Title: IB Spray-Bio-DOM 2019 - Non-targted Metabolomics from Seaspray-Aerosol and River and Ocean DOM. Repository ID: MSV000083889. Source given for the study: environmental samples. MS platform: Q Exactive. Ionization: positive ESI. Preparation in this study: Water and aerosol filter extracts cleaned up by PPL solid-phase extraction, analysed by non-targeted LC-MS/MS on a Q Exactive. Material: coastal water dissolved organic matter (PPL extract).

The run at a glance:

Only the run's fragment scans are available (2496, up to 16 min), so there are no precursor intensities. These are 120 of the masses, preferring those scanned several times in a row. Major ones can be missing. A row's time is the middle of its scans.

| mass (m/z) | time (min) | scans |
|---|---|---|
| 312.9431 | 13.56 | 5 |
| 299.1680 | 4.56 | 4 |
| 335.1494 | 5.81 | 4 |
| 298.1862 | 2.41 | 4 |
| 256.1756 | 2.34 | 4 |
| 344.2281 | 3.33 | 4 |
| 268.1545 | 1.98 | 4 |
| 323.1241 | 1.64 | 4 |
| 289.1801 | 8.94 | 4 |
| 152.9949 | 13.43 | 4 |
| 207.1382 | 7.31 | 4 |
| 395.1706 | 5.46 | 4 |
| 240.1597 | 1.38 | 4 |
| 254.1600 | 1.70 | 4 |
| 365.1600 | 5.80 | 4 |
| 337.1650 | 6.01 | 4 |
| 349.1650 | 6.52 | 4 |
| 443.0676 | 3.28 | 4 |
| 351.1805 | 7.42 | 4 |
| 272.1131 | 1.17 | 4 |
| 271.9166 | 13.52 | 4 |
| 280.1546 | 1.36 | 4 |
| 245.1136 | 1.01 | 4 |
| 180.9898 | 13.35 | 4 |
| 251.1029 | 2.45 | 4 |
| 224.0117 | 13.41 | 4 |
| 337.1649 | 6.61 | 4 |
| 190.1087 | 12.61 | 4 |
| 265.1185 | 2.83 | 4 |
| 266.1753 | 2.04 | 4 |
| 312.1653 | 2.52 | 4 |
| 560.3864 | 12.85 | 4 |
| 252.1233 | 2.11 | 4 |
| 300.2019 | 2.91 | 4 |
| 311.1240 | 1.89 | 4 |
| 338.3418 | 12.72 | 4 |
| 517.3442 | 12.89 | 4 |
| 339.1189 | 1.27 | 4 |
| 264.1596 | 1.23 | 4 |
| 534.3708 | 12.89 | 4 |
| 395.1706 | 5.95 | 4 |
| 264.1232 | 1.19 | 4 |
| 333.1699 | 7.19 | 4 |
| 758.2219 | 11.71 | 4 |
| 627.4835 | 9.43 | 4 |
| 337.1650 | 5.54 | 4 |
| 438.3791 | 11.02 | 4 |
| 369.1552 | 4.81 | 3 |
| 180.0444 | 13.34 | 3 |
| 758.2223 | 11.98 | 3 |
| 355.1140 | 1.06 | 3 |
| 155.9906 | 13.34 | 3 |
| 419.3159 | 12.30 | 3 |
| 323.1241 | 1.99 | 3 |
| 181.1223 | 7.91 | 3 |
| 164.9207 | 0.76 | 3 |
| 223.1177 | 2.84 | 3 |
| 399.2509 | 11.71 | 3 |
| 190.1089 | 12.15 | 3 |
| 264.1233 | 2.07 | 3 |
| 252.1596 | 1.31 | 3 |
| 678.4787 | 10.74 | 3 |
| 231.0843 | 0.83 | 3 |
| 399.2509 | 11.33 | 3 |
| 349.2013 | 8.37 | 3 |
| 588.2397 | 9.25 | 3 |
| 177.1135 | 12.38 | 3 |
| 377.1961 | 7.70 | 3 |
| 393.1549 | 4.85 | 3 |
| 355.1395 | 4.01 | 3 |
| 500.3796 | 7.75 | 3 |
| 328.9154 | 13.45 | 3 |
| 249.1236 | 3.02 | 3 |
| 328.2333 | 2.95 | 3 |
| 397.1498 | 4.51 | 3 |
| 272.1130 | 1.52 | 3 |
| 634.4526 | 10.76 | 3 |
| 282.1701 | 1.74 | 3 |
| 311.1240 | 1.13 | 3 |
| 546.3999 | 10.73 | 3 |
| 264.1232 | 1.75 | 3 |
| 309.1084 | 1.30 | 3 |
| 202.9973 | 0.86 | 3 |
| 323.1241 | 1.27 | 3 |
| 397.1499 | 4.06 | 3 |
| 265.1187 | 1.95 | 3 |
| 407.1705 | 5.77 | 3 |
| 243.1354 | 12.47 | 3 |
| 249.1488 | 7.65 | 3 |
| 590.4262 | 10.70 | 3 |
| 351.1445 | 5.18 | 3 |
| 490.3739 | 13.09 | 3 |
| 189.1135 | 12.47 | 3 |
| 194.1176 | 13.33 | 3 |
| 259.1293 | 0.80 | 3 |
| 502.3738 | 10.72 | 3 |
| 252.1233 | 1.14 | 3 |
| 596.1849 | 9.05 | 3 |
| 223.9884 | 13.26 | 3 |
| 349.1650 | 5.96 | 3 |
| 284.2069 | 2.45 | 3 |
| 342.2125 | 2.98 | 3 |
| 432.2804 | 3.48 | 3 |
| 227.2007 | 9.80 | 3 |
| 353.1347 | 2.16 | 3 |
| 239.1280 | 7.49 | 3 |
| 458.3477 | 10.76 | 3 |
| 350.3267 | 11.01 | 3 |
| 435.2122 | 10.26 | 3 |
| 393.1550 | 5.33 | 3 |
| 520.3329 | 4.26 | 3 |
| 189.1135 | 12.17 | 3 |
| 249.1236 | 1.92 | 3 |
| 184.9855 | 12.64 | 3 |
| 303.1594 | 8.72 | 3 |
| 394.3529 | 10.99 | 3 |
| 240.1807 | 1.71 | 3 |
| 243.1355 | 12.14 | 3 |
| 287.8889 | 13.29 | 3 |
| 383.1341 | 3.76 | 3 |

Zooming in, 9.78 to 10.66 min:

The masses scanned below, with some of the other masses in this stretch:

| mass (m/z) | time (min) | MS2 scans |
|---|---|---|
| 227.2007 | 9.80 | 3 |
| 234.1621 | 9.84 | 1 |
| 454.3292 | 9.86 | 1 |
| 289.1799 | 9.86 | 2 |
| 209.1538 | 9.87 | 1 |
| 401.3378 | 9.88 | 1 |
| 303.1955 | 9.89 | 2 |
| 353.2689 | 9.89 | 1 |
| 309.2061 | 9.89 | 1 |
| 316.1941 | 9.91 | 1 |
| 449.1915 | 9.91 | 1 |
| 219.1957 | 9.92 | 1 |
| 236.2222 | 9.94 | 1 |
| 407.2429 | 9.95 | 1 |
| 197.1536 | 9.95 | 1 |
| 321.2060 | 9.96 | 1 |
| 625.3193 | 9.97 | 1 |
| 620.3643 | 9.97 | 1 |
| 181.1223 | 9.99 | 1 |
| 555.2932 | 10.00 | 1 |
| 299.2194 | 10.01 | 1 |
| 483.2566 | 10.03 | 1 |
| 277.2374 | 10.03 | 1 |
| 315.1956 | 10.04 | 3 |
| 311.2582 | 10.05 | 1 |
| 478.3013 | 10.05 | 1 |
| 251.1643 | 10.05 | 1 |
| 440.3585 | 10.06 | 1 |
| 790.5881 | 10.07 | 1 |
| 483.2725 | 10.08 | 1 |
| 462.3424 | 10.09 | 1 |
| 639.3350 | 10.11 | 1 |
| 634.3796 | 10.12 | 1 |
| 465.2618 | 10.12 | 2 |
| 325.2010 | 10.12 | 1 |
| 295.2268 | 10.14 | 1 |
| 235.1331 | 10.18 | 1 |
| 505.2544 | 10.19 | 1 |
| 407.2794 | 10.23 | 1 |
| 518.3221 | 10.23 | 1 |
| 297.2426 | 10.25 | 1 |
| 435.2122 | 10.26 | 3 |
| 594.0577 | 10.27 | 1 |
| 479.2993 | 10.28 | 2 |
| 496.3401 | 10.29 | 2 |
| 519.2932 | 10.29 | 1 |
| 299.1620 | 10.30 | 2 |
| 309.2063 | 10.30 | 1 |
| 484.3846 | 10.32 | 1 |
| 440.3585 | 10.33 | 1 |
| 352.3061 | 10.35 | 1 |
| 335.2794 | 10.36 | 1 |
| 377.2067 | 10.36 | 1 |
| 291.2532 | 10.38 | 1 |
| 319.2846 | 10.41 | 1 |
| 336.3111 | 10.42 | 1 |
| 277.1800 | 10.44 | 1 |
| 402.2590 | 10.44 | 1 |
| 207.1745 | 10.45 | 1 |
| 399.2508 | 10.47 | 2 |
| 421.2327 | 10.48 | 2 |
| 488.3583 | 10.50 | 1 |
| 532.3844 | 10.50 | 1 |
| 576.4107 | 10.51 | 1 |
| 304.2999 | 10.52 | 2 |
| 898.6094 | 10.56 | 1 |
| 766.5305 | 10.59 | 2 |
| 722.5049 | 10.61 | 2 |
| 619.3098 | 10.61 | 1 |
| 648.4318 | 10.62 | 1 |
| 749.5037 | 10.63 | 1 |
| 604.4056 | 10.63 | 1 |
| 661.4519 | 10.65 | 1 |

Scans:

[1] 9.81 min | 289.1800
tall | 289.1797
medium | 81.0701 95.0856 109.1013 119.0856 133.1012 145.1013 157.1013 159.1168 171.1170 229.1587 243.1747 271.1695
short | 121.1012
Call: Ion formula C18H25O3+; adduct and structure open.
Peaks: 81.0701: C6H9+; 95.0856: C7H11+ loss of C11H14O3; 109.1013: C8H13+ loss of C10H12O3; 119.0856: C9H11+ loss of C9H14O3; 121.1012: C9H13+ loss of C9H12O3; 133.1012: C10H13+ loss of C8H12O3; 145.1013: C11H13+ loss of C7H12O3; 157.1013: C12H13+ loss of C6H12O3; 159.1168: C12H15+ loss of C6H10O3; 171.1170: C13H15+ loss of C5H10O3; 229.1587: C16H21O+ loss of C2H4O2; 243.1747: C17H23O+ loss of CH2O2; 271.1695: C18H23O2+ loss of H2O; 289.1797: precursor

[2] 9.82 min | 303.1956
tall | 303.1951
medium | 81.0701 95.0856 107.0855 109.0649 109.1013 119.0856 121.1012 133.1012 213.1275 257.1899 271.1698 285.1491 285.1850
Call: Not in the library, but it fragments like Damsin (C=C1C(=O)OC2C1CCC(C)C1CCC(=O)C12C) offset by +54.0470 = +C4H6. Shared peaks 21, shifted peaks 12. Formula C19H26O3, [M+H]+. The formula is firmer than the structure.
Peaks: 81.0701: C6H9+; 95.0856: C7H11+; 107.0855: C8H11+ loss of C11H16O3; 109.0649: C7H9O+ loss of C12H18O2; 119.0856: C9H11+ loss of C10H16O3; 121.1012: C9H13+ loss of C10H14O3; 133.1012: C10H13+ loss of C9H14O3; 213.1275: C15H17O+ loss of C4H10O2; 257.1899: C18H25O+ loss of CH2O2; 285.1850: C19H25O2+ loss of H2O; 303.1951: precursor

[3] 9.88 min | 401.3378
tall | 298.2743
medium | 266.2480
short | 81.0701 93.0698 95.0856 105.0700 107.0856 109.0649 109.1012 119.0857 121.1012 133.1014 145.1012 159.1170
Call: Best ion formula, uncertain: C22H45N2O4+.
Peaks: 81.0701: C6H9+; 93.0698: C7H9+; 95.0856: C7H11+; 105.0700: C8H9+; 107.0856: C8H11+; 109.0649: C7H9O+; 109.1012: C8H13+; 119.0857: C9H11+; 121.1012: C9H13+; 133.1014: C10H13+; 145.1012: C11H13+; 159.1170: C12H15+; 266.2480: C17H32NO+ loss of C5H13NO3; 298.2743: C18H36NO2+ loss of C4H9NO2

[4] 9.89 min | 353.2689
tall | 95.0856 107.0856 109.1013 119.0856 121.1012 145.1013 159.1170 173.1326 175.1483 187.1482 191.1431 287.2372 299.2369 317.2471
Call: Ion C21H37O4+, likely [M+H]+ of C21H36O4; structure open.
Peaks: 95.0856: C7H11+; 107.0856: C8H11+; 109.1013: C8H13+; 119.0856: C9H11+; 121.1012: C9H13+; 145.1013: C11H13+; 159.1170: C12H15+; 173.1326: C13H17+; 175.1483: C13H19+ loss of C8H18O4; 187.1482: C14H19+; 191.1431: C13H19O+ loss of C8H18O3; 287.2372: C20H31O+; 299.2369: C21H31O+ loss of 3 H2O; 317.2471: C21H33O2+ loss of 2 H2O

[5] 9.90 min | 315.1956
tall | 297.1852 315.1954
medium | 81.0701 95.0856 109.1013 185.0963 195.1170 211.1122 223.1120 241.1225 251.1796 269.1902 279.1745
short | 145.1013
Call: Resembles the [M+H-2H2O]+ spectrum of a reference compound (CC(=O)OCC(=CC(=O)O)CCC1C(C=O)=CC(O)C2C(C)(C)CCCC12C, m/z 357.2060); the precursor differs by -C2H2O. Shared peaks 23, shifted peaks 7. That gives C20H27O3+. The formula is firmer than the structure.
Peaks: 95.0856: C7H11+; 109.1013: C8H13+; 185.0963: C13H13O+ loss of C7H14O2; 195.1170: C15H15+ loss of C5H12O3; 241.1225: C16H17O2+ loss of C4H10O; 251.1796: C19H23+ loss of CH2O2 + H2O; 269.1902: C19H25O+ loss of CH2O2; 279.1745: C20H23O+ loss of 2 H2O; 297.1852: C20H25O2+ loss of H2O; 315.1954: precursor

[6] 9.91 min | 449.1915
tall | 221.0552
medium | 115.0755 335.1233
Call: Ion C18H35NaO9P+, likely [M+Na]+ of C18H35O9P; structure open.
Peaks: 115.0755: C6H11O2+; 221.0552: C6H15NaO5P+; 335.1233: C12H25NaO7P+ loss of C6H10O2
Candidates for C18H35O9P [M+Na]+, with the chance of each: CCCCOCCOP(=O)(OCCOC(=O)CCC)OCCOC(=O)CCC (in silico): 13%; CCCCOCCOP(=O)(OCCOC(=O)C(C)C)OCCOC(=O)C(C)C (in silico): 6%; not listed: 81%

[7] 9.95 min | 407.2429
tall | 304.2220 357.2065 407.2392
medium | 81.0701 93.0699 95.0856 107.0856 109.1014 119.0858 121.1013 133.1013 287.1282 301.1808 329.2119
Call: Small ions: 133.1013 C10H13+, 121.1013 C9H13+, 119.0858 C9H11+, 109.1014 C8H13+, 107.0856 C8H11+, 95.0856 C7H11+, 93.0699 C7H9+, 81.0701 C6H9+.

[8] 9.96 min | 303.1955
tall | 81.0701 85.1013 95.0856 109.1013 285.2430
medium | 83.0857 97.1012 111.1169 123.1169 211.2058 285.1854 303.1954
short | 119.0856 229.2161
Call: Ion formula C19H27O3+; adduct and structure open. A better scan would help confirm this.
Peaks: 81.0701: C6H9+; 83.0857: C6H11+; 85.1013: C6H13+; 95.0856: C7H11+; 97.1012: C7H13+; 109.1013: C8H13+ loss of C11H14O3; 111.1169: C8H15+ loss of C11H12O3; 119.0856: C9H11+ loss of C10H16O3; 123.1169: C9H15+ loss of C10H12O3; 285.1854: C19H25O2+ loss of H2O; 303.1954: precursor

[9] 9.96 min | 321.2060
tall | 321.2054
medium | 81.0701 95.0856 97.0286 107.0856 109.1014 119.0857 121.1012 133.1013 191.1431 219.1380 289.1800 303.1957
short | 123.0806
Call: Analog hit: 3a-hydroxy-3,5a,9-trimethyl-2H,3H,3aH,4H,5H,5aH,6H,7H,8H,9bH-naphtho[1,2-b]furan-2-one | CC1=C2C3OC(=O)C(C)C3(O)CCC2(C)CCC1 | [M+H]+ | delta +70.0419 | +C4H6O. (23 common, 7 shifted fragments) So [M+H]+ of C19H28O4. Treat the relationship as a lead only.
Peaks: 81.0701: C6H9+; 95.0856: C7H11+; 107.0856: C8H11+; 109.1014: C8H13+; 119.0857: C9H11+; 121.1012: C9H13+; 123.0806: C8H11O+ loss of C11H18O3; 133.1013: C10H13+ loss of C9H16O4; 191.1431: C13H19O+ loss of C6H10O3; 219.1380: C14H19O2+ loss of C5H10O2; 303.1957: C19H27O3+ loss of H2O; 321.2054: precursor

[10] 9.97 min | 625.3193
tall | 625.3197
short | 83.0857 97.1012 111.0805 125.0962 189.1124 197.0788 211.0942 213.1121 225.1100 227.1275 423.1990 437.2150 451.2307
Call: Best ion formula, uncertain: C30H50NaO12+.
Peaks: 83.0857: C6H11+; 97.1012: C7H13+; 111.0805: C7H11O+; 125.0962: C8H13O+; 189.1124: C9H17O4+; 197.0788: C8H14NaO4+; 211.0942: C9H16NaO4+; 213.1121: C11H17O4+; 225.1100: C10H18NaO4+; 227.1275: C12H19O4+; 423.1990: C20H32NaO8+; 437.2150: C21H34NaO8+ loss of C9H16O4; 451.2307: C22H36NaO8+ loss of C8H14O4; 625.3197: precursor

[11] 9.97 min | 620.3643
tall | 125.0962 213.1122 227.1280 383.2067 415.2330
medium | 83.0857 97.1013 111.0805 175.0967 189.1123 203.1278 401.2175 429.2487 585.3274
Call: Ion C30H54NO12+, likely [M+NH4]+ of C30H50O12; structure open.
Peaks: 83.0857: C6H11+; 97.1013: C7H13+; 111.0805: C7H11O+; 125.0962: C8H13O+; 175.0967: C8H15O4+; 189.1123: C9H17O4+; 203.1278: C10H19O4+; 213.1122: C11H17O4+; 227.1280: C12H19O4+; 383.2067: C20H31O7+; 401.2175: C20H33O8+; 415.2330: C21H35O8+; 429.2487: C22H37O8+ loss of C8H17NO4; 585.3274: C30H49O11+ loss of H2O + NH3

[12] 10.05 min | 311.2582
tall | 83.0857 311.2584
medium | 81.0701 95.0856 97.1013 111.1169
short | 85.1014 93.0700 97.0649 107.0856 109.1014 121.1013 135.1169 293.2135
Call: Ion formula C19H35O3+; adduct and structure open. Likely class: Glycerolipids.
Peaks: 81.0701: C6H9+; 83.0857: C6H11+; 85.1014: C6H13+; 93.0700: C7H9+; 95.0856: C7H11+; 97.0649: C6H9O+; 97.1013: C7H13+; 107.0856: C8H11+; 109.1014: C8H13+; 111.1169: C8H15+; 121.1013: C9H13+ loss of C10H22O3; 135.1169: C10H15+ loss of C9H20O3; 311.2584: precursor

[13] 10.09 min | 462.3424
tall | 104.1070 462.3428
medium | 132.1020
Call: Ion formula C24H48NO7+; adduct and structure open.
Peaks: 104.1070: C5H14NO+; 132.1020: C6H14NO2+; 462.3428: precursor

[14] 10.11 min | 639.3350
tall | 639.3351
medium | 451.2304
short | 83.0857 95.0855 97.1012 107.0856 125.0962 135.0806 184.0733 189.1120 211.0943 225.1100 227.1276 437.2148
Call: Ion C31H52NaO12+, likely [M+Na]+ of C31H52O12; structure open.
Peaks: 83.0857: C6H11+; 95.0855: C7H11+; 97.1012: C7H13+; 107.0856: C8H11+; 125.0962: C8H13O+; 135.0806: C9H11O+; 189.1120: C9H17O4+; 211.0943: C9H16NaO4+; 225.1100: C10H18NaO4+; 227.1276: C12H19O4+; 437.2148: C21H34NaO8+; 451.2304: C22H36NaO8+ loss of C9H16O4; 639.3351: precursor

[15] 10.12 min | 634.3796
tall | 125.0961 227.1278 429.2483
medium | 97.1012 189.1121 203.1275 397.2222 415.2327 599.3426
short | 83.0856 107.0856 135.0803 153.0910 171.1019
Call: Elutes with scan 14, and the two masses fit one molecule, C31H52O12, as [M+Na]+ there and [M+NH4]+ here. That would make the ion C31H56NO12+.
Peaks: 83.0856: C6H11+; 97.1012: C7H13+; 107.0856: C8H11+; 125.0961: C8H13O+; 135.0803: C9H11O+; 153.0910: C9H13O2+; 171.1019: C9H15O3+; 189.1121: C9H17O4+; 203.1275: C10H19O4+; 227.1278: C12H19O4+; 397.2222: C21H33O7+; 415.2327: C21H35O8+; 429.2483: C22H37O8+; 599.3426: C31H51O11+ loss of H2O + NH3

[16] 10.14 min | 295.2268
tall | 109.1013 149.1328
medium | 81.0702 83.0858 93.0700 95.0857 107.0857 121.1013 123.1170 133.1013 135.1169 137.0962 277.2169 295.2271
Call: Ion formula C18H31O3+; adduct and structure open.
Peaks: 81.0702: C6H9+; 83.0858: C6H11+; 93.0700: C7H9+; 95.0857: C7H11+; 107.0857: C8H11+ loss of C10H20O3; 109.1013: C8H13+ loss of C10H18O3; 121.1013: C9H13+ loss of C9H18O3; 123.1170: C9H15+ loss of C9H16O3; 133.1013: C10H13+ loss of C8H18O3; 135.1169: C10H15+ loss of C8H16O3; 137.0962: C9H13O+ loss of C9H18O2; 149.1328: C11H17+ loss of C7H14O3; 277.2169: C18H29O2+ loss of H2O; 295.2271: precursor

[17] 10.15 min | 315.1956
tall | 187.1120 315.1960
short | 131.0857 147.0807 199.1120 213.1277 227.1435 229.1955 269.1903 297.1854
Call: [M+H]+ of C20H26O3. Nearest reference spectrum 1,4a-dimethyl-9-oxo-7-propan-2-yl-3,4,10,10a-tetrahydro-2H-phenanthrene-1-carboxylic acid, CC(C)c1ccc2c(c1)C(=O)CC1C(C)(C(=O)O)CCCC21C; the fit is partial, so an isomer is as likely.
Peaks: 131.0857: C10H11+ loss of C10H16O3; 147.0807: C10H11O+ loss of C10H16O2; 187.1120: C13H15O+ loss of C7H12O2; 199.1120: C14H15O+ loss of C6H12O2; 213.1277: C15H17O+ loss of C5H10O2; 227.1435: C16H19O+ loss of C4H8O2; 269.1903: C19H25O+ loss of CH2O2; 315.1960: precursor

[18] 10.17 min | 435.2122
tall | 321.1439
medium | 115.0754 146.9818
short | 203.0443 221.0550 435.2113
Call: Ion C18H37NaO8P+, likely [M+Na]+ of C18H37O8P; structure open.
Peaks: 115.0754: C6H11O2+; 146.9818: C2H5NaO4P+; 203.0443: C6H13NaO4P+; 221.0550: C6H15NaO5P+; 321.1439: C12H27NaO6P+ loss of C6H10O2; 435.2113: precursor
Candidates for C18H37O8P [M+Na]+, with the chance of each: bis(2-butoxyethyl) 2-(4-oxobutoxy)ethyl phosphate, CCCCOCCOP(=O)(OCCOCCCC)OCCOCCCC=O: 11%; CCCCOCCOP(=O)(OCCOCCCC)OCCOC(=O)CCC (in silico): 8%; CCCCOCCOP(=O)(OCCOCCCC)OCCOC(=O)C(C)C (in silico): 3%; not listed: 78%

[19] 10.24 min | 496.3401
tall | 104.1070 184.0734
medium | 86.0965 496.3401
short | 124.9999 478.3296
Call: Lipid: LPC 16:0 (C24H50NO7P, [M+H]+).
Peaks: 86.0965: C5H12N+; 104.1070: C5H14NO+; 124.9999: C2H6O4P+; 184.0734: C5H15NO4P+; 478.3296: C24H49NO6P+ loss of H2O; 496.3401: precursor

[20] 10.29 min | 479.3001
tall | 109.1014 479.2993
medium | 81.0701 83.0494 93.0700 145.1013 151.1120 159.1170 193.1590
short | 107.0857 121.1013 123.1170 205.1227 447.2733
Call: Ion formula C27H43O7+; adduct and structure open.
Peaks: 81.0701: C6H9+; 83.0494: C5H7O+; 93.0700: C7H9+; 107.0857: C8H11+; 109.1014: C8H13+; 121.1013: C9H13+; 123.1170: C9H15+; 145.1013: C11H13+; 151.1120: C10H15O+; 159.1170: C12H15+; 193.1590: C13H21O+; 205.1227: C13H17O2+; 447.2733: C26H39O6+ loss of CH4O; 479.2993: precursor

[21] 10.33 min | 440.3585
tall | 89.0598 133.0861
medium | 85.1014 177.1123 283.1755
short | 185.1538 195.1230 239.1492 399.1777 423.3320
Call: Ion C22H50NO7+, likely [M+NH4]+ of C22H46O7; structure open. Likely class: Organooxygen compounds.
Peaks: 85.1014: C6H13+; 89.0598: C4H9O2+; 133.0861: C6H13O3+; 177.1123: C8H17O4+; 185.1538: C11H21O2+; 195.1230: C8H19O5+; 239.1492: C10H23O6+; 283.1755: C12H27O7+ loss of C10H23N; 423.3320: C22H47O7+ loss of NH3
Candidates for C22H46O7 [M+NH4]+, with the chance of each: CCCCCCCCCCOCCOCCOCCOCCOCCOCCO: 45%; CC(C)CCCCCCCOCCOCCOCCOCCOCCOCCO: 6%; not listed: 49%

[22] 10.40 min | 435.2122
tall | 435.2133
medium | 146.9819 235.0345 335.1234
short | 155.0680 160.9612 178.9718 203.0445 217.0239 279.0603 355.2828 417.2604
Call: Ion C18H37NaO8P+, likely [M+Na]+ of C18H37O8P; structure open.
Peaks: 146.9819: C2H5NaO4P+; 155.0680: C6H12NaO3+; 160.9612: C2H3NaO5P+; 178.9718: C2H5NaO6P+; 203.0445: C6H13NaO4P+; 217.0239: C6H11NaO5P+; 235.0345: C6H13NaO6P+; 279.0603: C8H17NaO7P+ loss of C10H20O; 335.1234: C12H25NaO7P+ loss of C6H12O; 435.2133: precursor
Candidates for C18H37O8P [M+Na]+, with the chance of each: bis(2-butoxyethyl) 2-(4-oxobutoxy)ethyl phosphate, CCCCOCCOP(=O)(OCCOCCCC)OCCOCCCC=O: 22%; CCCCOCCOP(=O)(OCCOCCCC)OCC(=O)OCCCC (in silico): 12%; not listed: 66%

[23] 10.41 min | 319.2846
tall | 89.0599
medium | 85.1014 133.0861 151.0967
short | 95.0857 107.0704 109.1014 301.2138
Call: [M+H]+ of C18H38O4; probably Triethylene Glycol Monododecyl Ether, CCCCCCCCCCCCOCCOCCOCCO or a near isomer.
Peaks: 85.1014: C6H13+; 95.0857: C7H11+; 107.0704: C4H11O3+; 109.1014: C8H13+; 151.0967: C6H15O4+ loss of C12H24

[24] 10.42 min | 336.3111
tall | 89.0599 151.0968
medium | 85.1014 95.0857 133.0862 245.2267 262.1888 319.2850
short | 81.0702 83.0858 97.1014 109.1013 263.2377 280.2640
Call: Elutes with scan 23, and together they fit one molecule, C18H38O4, as [M+H]+ there and [M+NH4]+ here. Tentatively Triethylene Glycol Monododecyl Ether, CCCCCCCCCCCCOCCOCCOCCO or a related isomer (C18H38O4, [M+NH4]+).
Peaks: 81.0702: C6H9+; 83.0858: C6H11+; 85.1014: C6H13+; 95.0857: C7H11+; 97.1014: C7H13+; 109.1013: C8H13+; 151.0968: C6H15O4+ loss of C12H27N; 319.2850: C18H39O4+ loss of NH3

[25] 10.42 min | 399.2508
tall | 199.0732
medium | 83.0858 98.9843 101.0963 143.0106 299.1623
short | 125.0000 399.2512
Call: Neutral formula C18H39O7P ([M+H]+); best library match Tri(butoxyethyl)phosphate, SMILES CCCCOCCOP(=O)(OCCOCCCC)OCCOCCCC.
Peaks: 83.0858: C6H11+; 98.9843: H4O4P+; 101.0963: C6H13O+ (piece *CCOCCCC); 125.0000: C2H6O4P+; 143.0106: C2H8O5P+; 199.0732: C6H16O5P+; 299.1623: C12H28O6P+ (piece *OP(=O)(OCCOCCCC)OCCOCCCC); 399.2512: precursor

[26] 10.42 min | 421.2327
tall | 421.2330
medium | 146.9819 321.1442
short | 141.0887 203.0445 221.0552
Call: Comes out with scan 25, and together they fit one molecule, C18H39O7P, as [M+H]+ there and [M+Na]+ here. So this ion is probably C18H39NaO7P+.
Peaks: 141.0887: C6H14NaO2+; 146.9819: C2H5NaO4P+; 203.0445: C6H13NaO4P+; 221.0552: C6H15NaO5P+; 321.1442: C12H27NaO6P+ loss of C6H12O; 421.2330: precursor

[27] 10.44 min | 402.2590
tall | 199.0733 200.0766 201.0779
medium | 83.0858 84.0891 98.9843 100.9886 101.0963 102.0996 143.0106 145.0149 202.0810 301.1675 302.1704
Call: Small ions: 101.0963 C6H13O+, 83.0858 C6H11+.

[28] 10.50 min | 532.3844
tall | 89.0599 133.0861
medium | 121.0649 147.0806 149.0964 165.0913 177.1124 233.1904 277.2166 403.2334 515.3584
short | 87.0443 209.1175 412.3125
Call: Likely CC(C)(C)CC(C)(C)c1ccc(OCCOCCOCCOCCOCCOCCOCCO)cc1 (C28H50O8, [M+NH4]+).
Peaks: 87.0443: C4H7O2+; 121.0649: C8H9O+; 147.0806: C10H11O+; 149.0964: C10H13O+; 165.0913: C10H13O2+; 209.1175: C12H17O3+; 233.1904: C16H25O+ (piece *CCOc1ccc(C(C)(C)CC(C)(C)C)cc1); 277.2166: C18H29O2+ (piece *CCOCCOc1ccc(C(C)(C)CC(C)(C)C)cc1); 403.2334: C20H35O8+ (piece *c1ccc(OCCOCCOCCOCCOCCOCCOCCO)cc1); 515.3584: C28H51O8+ loss of NH3
Candidates for C28H50O8 [M+NH4]+, with the chance of each: CC(C)(C)CC(C)(C)c1ccc(OCCOCCOCCOCCOCCOCCOCCO)cc1: 77%; not listed: 23%

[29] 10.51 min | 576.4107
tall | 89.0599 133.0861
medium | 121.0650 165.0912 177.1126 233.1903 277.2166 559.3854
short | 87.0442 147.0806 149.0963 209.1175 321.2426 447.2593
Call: Tentatively Anapoe-X-114, CC(C)(C)CC(C)(C)c1ccc(OCCOCCOCCOCCOCCOCCOCCOCCO)cc1 (C30H54O9, [M+NH4]+).
Peaks: 87.0442: C4H7O2+; 89.0599: C4H9O2+; 121.0650: C8H9O+; 133.0861: C6H13O3+; 147.0806: C10H11O+; 149.0963: C10H13O+; 165.0912: C10H13O2+; 177.1126: C8H17O4+; 209.1175: C12H17O3+; 233.1903: C16H25O+; 277.2166: C18H29O2+; 447.2593: C22H39O9+ loss of C8H19N; 559.3854: C30H55O9+ loss of NH3
Candidates for C30H54O9 [M+NH4]+, with the chance of each: Anapoe-X-114, CC(C)(C)CC(C)(C)c1ccc(OCCOCCOCCOCCOCCOCCOCCOCCO)cc1: 53%; CCCCCCCCc1ccc(OCCOCCOCCOCCOCCOCCOCCOCCO)cc1: 11%; not listed: 36%

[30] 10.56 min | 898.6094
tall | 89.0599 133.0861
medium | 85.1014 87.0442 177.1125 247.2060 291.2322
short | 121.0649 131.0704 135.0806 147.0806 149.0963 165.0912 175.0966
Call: Tentatively CCCCCCCCCc1ccc(OCCOCCOCCOCCOCCOCCOCCOCCOCCOCCOCCOCCOCCOCCOCCO)cc1 or a related isomer (C45H84O16, [M+NH4]+).
Peaks: 85.1014: C6H13+; 87.0442: C4H7O2+; 89.0599: C4H9O2+; 121.0649: C8H9O+; 131.0704: C6H11O3+; 133.0861: C6H13O3+; 135.0806: C9H11O+; 147.0806: C10H11O+; 149.0963: C10H13O+; 165.0912: C10H13O2+; 175.0966: C8H15O4+; 177.1125: C8H17O4+; 247.2060: C17H27O+; 291.2322: C19H31O2+
Candidates for C45H84O16 [M+NH4]+, with the chance of each: CCCCCCCCCc1ccc(OCCOCCOCCOCCOCCOCCOCCOCCOCCOCCOCCOCCOCCOCCOCCO)cc1: 39%; CCC(C)CCC(CC)c1ccc(OCCOCCOCCOCCOCCOCCOCCOCCOCCOCCOCCOCCOCCOCCOCCO)cc1: 4%; not listed: 57%

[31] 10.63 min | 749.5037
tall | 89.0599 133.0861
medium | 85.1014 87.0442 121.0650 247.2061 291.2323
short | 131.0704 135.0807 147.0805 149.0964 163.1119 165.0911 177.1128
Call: Tentatively CCCCCCCCCc1ccc(OCCOCCOCCOCCOCCOCCOCCOCCOCCOCCOCCOCCO)cc1 or a related isomer (C39H72O13, [M+H]+).
Peaks: 85.1014: C6H13+; 87.0442: C4H7O2+; 89.0599: C4H9O2+; 121.0650: C8H9O+; 131.0704: C6H11O3+; 133.0861: C6H13O3+; 135.0807: C9H11O+; 147.0805: C10H11O+; 149.0964: C10H13O+; 163.1119: C11H15O+; 165.0911: C10H13O2+; 177.1128: C8H17O4+; 247.2061: C17H27O+; 291.2323: C19H31O2+
Candidates for C39H72O13 [M+H]+, with the chance of each: CCCCCCCCCc1ccc(OCCOCCOCCOCCOCCOCCOCCOCCOCCOCCOCCOCCO)cc1: 38%; not listed: 62%

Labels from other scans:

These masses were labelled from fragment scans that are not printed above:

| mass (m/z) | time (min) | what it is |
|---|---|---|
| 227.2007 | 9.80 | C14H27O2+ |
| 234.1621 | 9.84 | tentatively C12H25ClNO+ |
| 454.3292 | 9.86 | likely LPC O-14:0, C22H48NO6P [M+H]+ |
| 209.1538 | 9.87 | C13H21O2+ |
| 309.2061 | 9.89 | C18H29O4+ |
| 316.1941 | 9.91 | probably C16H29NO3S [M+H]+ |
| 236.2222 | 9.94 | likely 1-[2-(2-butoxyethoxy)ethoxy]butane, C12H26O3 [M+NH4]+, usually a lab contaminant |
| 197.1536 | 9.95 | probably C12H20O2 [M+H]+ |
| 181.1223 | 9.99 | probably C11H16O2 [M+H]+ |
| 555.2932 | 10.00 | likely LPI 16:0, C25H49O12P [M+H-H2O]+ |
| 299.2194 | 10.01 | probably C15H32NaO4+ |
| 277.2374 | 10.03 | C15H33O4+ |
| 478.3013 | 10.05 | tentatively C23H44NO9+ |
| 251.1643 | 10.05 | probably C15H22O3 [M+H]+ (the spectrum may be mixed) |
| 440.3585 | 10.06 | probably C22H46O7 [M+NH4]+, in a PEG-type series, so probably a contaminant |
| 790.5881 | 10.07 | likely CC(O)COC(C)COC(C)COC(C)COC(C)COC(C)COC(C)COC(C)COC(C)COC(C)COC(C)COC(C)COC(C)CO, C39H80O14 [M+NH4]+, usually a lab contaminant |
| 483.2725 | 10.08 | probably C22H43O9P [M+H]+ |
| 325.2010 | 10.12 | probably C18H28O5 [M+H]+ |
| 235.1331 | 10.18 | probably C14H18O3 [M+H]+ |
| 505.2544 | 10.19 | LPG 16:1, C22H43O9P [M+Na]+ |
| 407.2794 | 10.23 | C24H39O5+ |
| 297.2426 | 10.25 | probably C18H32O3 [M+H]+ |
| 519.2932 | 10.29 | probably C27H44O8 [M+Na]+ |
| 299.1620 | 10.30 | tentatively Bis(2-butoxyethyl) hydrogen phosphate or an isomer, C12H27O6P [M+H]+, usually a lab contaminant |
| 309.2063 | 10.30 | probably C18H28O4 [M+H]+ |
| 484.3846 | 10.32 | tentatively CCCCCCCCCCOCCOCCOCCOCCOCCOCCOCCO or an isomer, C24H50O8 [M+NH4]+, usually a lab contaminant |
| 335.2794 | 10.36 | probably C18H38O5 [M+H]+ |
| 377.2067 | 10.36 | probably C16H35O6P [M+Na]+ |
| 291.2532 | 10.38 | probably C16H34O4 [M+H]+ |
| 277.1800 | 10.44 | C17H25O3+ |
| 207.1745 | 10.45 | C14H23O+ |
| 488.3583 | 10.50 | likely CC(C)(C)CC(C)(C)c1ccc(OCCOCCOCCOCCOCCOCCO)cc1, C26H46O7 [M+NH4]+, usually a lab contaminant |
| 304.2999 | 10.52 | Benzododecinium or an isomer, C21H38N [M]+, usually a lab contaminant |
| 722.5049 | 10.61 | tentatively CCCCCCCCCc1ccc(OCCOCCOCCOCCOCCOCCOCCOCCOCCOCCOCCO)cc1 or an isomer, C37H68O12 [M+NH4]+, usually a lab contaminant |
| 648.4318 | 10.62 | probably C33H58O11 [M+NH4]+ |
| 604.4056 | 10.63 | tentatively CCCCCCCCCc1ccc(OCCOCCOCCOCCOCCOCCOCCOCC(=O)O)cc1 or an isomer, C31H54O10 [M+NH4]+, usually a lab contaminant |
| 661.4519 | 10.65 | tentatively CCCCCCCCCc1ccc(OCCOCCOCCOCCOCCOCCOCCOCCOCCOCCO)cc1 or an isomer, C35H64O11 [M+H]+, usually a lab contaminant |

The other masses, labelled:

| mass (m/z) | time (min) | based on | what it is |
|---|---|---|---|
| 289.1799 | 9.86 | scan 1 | C18H25O3+ |
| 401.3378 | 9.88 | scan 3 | tentatively C22H45N2O4+ |
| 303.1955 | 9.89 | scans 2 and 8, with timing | probably [M+H-H2O]+ of the molecule that gives 321.2060 (C19H28O4) |
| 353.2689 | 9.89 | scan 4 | probably C21H36O4 [M+H]+ |
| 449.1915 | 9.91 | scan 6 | probably C18H35O9P [M+Na]+ |
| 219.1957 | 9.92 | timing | probably [M+H]+ of the molecule that gives 236.2222 (likely 1-[2-(2-butoxyethoxy)ethoxy]butane), usually a lab contaminant |
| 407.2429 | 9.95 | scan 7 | not assigned |
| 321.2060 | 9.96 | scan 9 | probably C19H28O4 [M+H]+ |
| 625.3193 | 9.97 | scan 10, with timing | probably [M+Na]+ of the molecule that gives 620.3643 (C30H50O12) |
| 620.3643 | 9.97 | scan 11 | probably C30H50O12 [M+NH4]+ |
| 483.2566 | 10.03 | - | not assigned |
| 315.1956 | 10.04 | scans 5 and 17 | tentatively 1,4a-dimethyl-9-oxo-7-propan-2-yl-3,4,10,10a-tetrahydro-2H-phenanthrene-1-carboxylic acid or an isomer, C20H26O3 [M+H]+ |
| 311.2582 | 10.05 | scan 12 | C19H35O3+ |
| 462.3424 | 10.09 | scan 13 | C24H48NO7+ |
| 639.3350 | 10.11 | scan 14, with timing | probably [M+Na]+ of the molecule that gives 634.3796 (C31H52O12) |
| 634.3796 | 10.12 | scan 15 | probably C31H52O12 [M+NH4]+ |
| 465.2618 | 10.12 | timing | probably [M+H-H2O]+ of the molecule that gives 483.2725 (C22H43O9P) |
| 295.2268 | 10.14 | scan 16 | C18H31O3+ |
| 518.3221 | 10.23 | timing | probably [M+Na]+ of the molecule that gives 496.3401 (LPC 16:0) |
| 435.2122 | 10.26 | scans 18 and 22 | probably C18H37O8P [M+Na]+ |
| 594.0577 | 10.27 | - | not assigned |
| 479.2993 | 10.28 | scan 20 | C27H43O7+ |
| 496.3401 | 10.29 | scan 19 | LPC 16:0, C24H50NO7P [M+H]+ |
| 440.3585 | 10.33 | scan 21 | probably C22H46O7 [M+NH4]+, in a PEG-type series, so probably a contaminant |
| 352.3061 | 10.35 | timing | probably [M+NH4]+ of the molecule that gives 335.2794 (C18H38O5) |
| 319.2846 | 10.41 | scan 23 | likely Triethylene Glycol Monododecyl Ether or an isomer, C18H38O4 [M+H]+, usually a lab contaminant |
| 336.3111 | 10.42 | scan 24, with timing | probably [M+NH4]+ of the molecule that gives 319.2846 (likely Triethylene Glycol Monododecyl Ether or an isomer), usually a lab contaminant |
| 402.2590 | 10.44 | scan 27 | not assigned |
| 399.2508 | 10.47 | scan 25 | putatively Tri(butoxyethyl)phosphate, C18H39O7P [M+H]+, usually a lab contaminant |
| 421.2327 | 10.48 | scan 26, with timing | probably [M+Na]+ of the molecule that gives 399.2508 (putatively Tri(butoxyethyl)phosphate), usually a lab contaminant |
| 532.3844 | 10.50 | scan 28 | likely CC(C)(C)CC(C)(C)c1ccc(OCCOCCOCCOCCOCCOCCOCCO)cc1, C28H50O8 [M+NH4]+, usually a lab contaminant |
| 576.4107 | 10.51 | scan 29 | tentatively Anapoe-X-114, C30H54O9 [M+NH4]+, usually a lab contaminant |
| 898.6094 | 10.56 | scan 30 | tentatively CCCCCCCCCc1ccc(OCCOCCOCCOCCOCCOCCOCCOCCOCCOCCOCCOCCOCCOCCOCCO)cc1 or an isomer, C45H84O16 [M+NH4]+, usually a lab contaminant |
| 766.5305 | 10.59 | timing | probably [M+NH4]+ of the molecule that gives 749.5037 (C39H72O13), usually a lab contaminant |
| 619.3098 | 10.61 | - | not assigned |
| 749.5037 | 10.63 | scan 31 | tentatively CCCCCCCCCc1ccc(OCCOCCOCCOCCOCCOCCOCCOCCOCCOCCOCCOCCO)cc1 or an isomer, C39H72O13 [M+H]+, usually a lab contaminant |

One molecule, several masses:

- At 9.94 min, 2 masses probably come from one molecule, likely 1-[2-(2-butoxyethoxy)ethoxy]butane (C12H26O3), usually a lab contaminant: 236.2222 [M+NH4]+ and 219.1957 [M+H]+.
- At 9.96 min, 2 masses probably come from one molecule, C19H28O4: 321.2060 [M+H]+ and 303.1955 [M+H-H2O]+.
- At 9.97 min, 2 masses probably come from one molecule, C30H50O12: 620.3643 [M+NH4]+ and 625.3193 [M+Na]+.
- At 10.08 min, 2 masses probably come from one molecule, C22H43O9P: 483.2725 [M+H]+ and 465.2618 [M+H-H2O]+.
- At 10.12 min, 2 masses probably come from one molecule, C31H52O12: 634.3796 [M+NH4]+ and 639.3350 [M+Na]+.
- At 10.29 min, 2 masses probably come from one molecule, LPC 16:0 (C24H50NO7P): 496.3401 [M+H]+ and 518.3221 [M+Na]+.
- At 10.36 min, 2 masses probably come from one molecule, C18H38O5: 335.2794 [M+H]+ and 352.3061 [M+NH4]+.
- At 10.41 min, 2 masses probably come from one molecule, likely Triethylene Glycol Monododecyl Ether or an isomer (C18H38O4), usually a lab contaminant: 319.2846 [M+H]+ and 336.3111 [M+NH4]+.
- At 10.47 min, 2 masses probably come from one molecule, putatively Tri(butoxyethyl)phosphate (C18H39O7P), usually a lab contaminant: 399.2508 [M+H]+ and 421.2327 [M+Na]+.
- At 10.63 min, 2 masses probably come from one molecule, tentatively CCCCCCCCCc1ccc(OCCOCCOCCOCCOCCOCCOCCOCCOCCOCCOCCOCCO)cc1 or an isomer (C39H72O13), usually a lab contaminant: 749.5037 [M+H]+ and 766.5305 [M+NH4]+.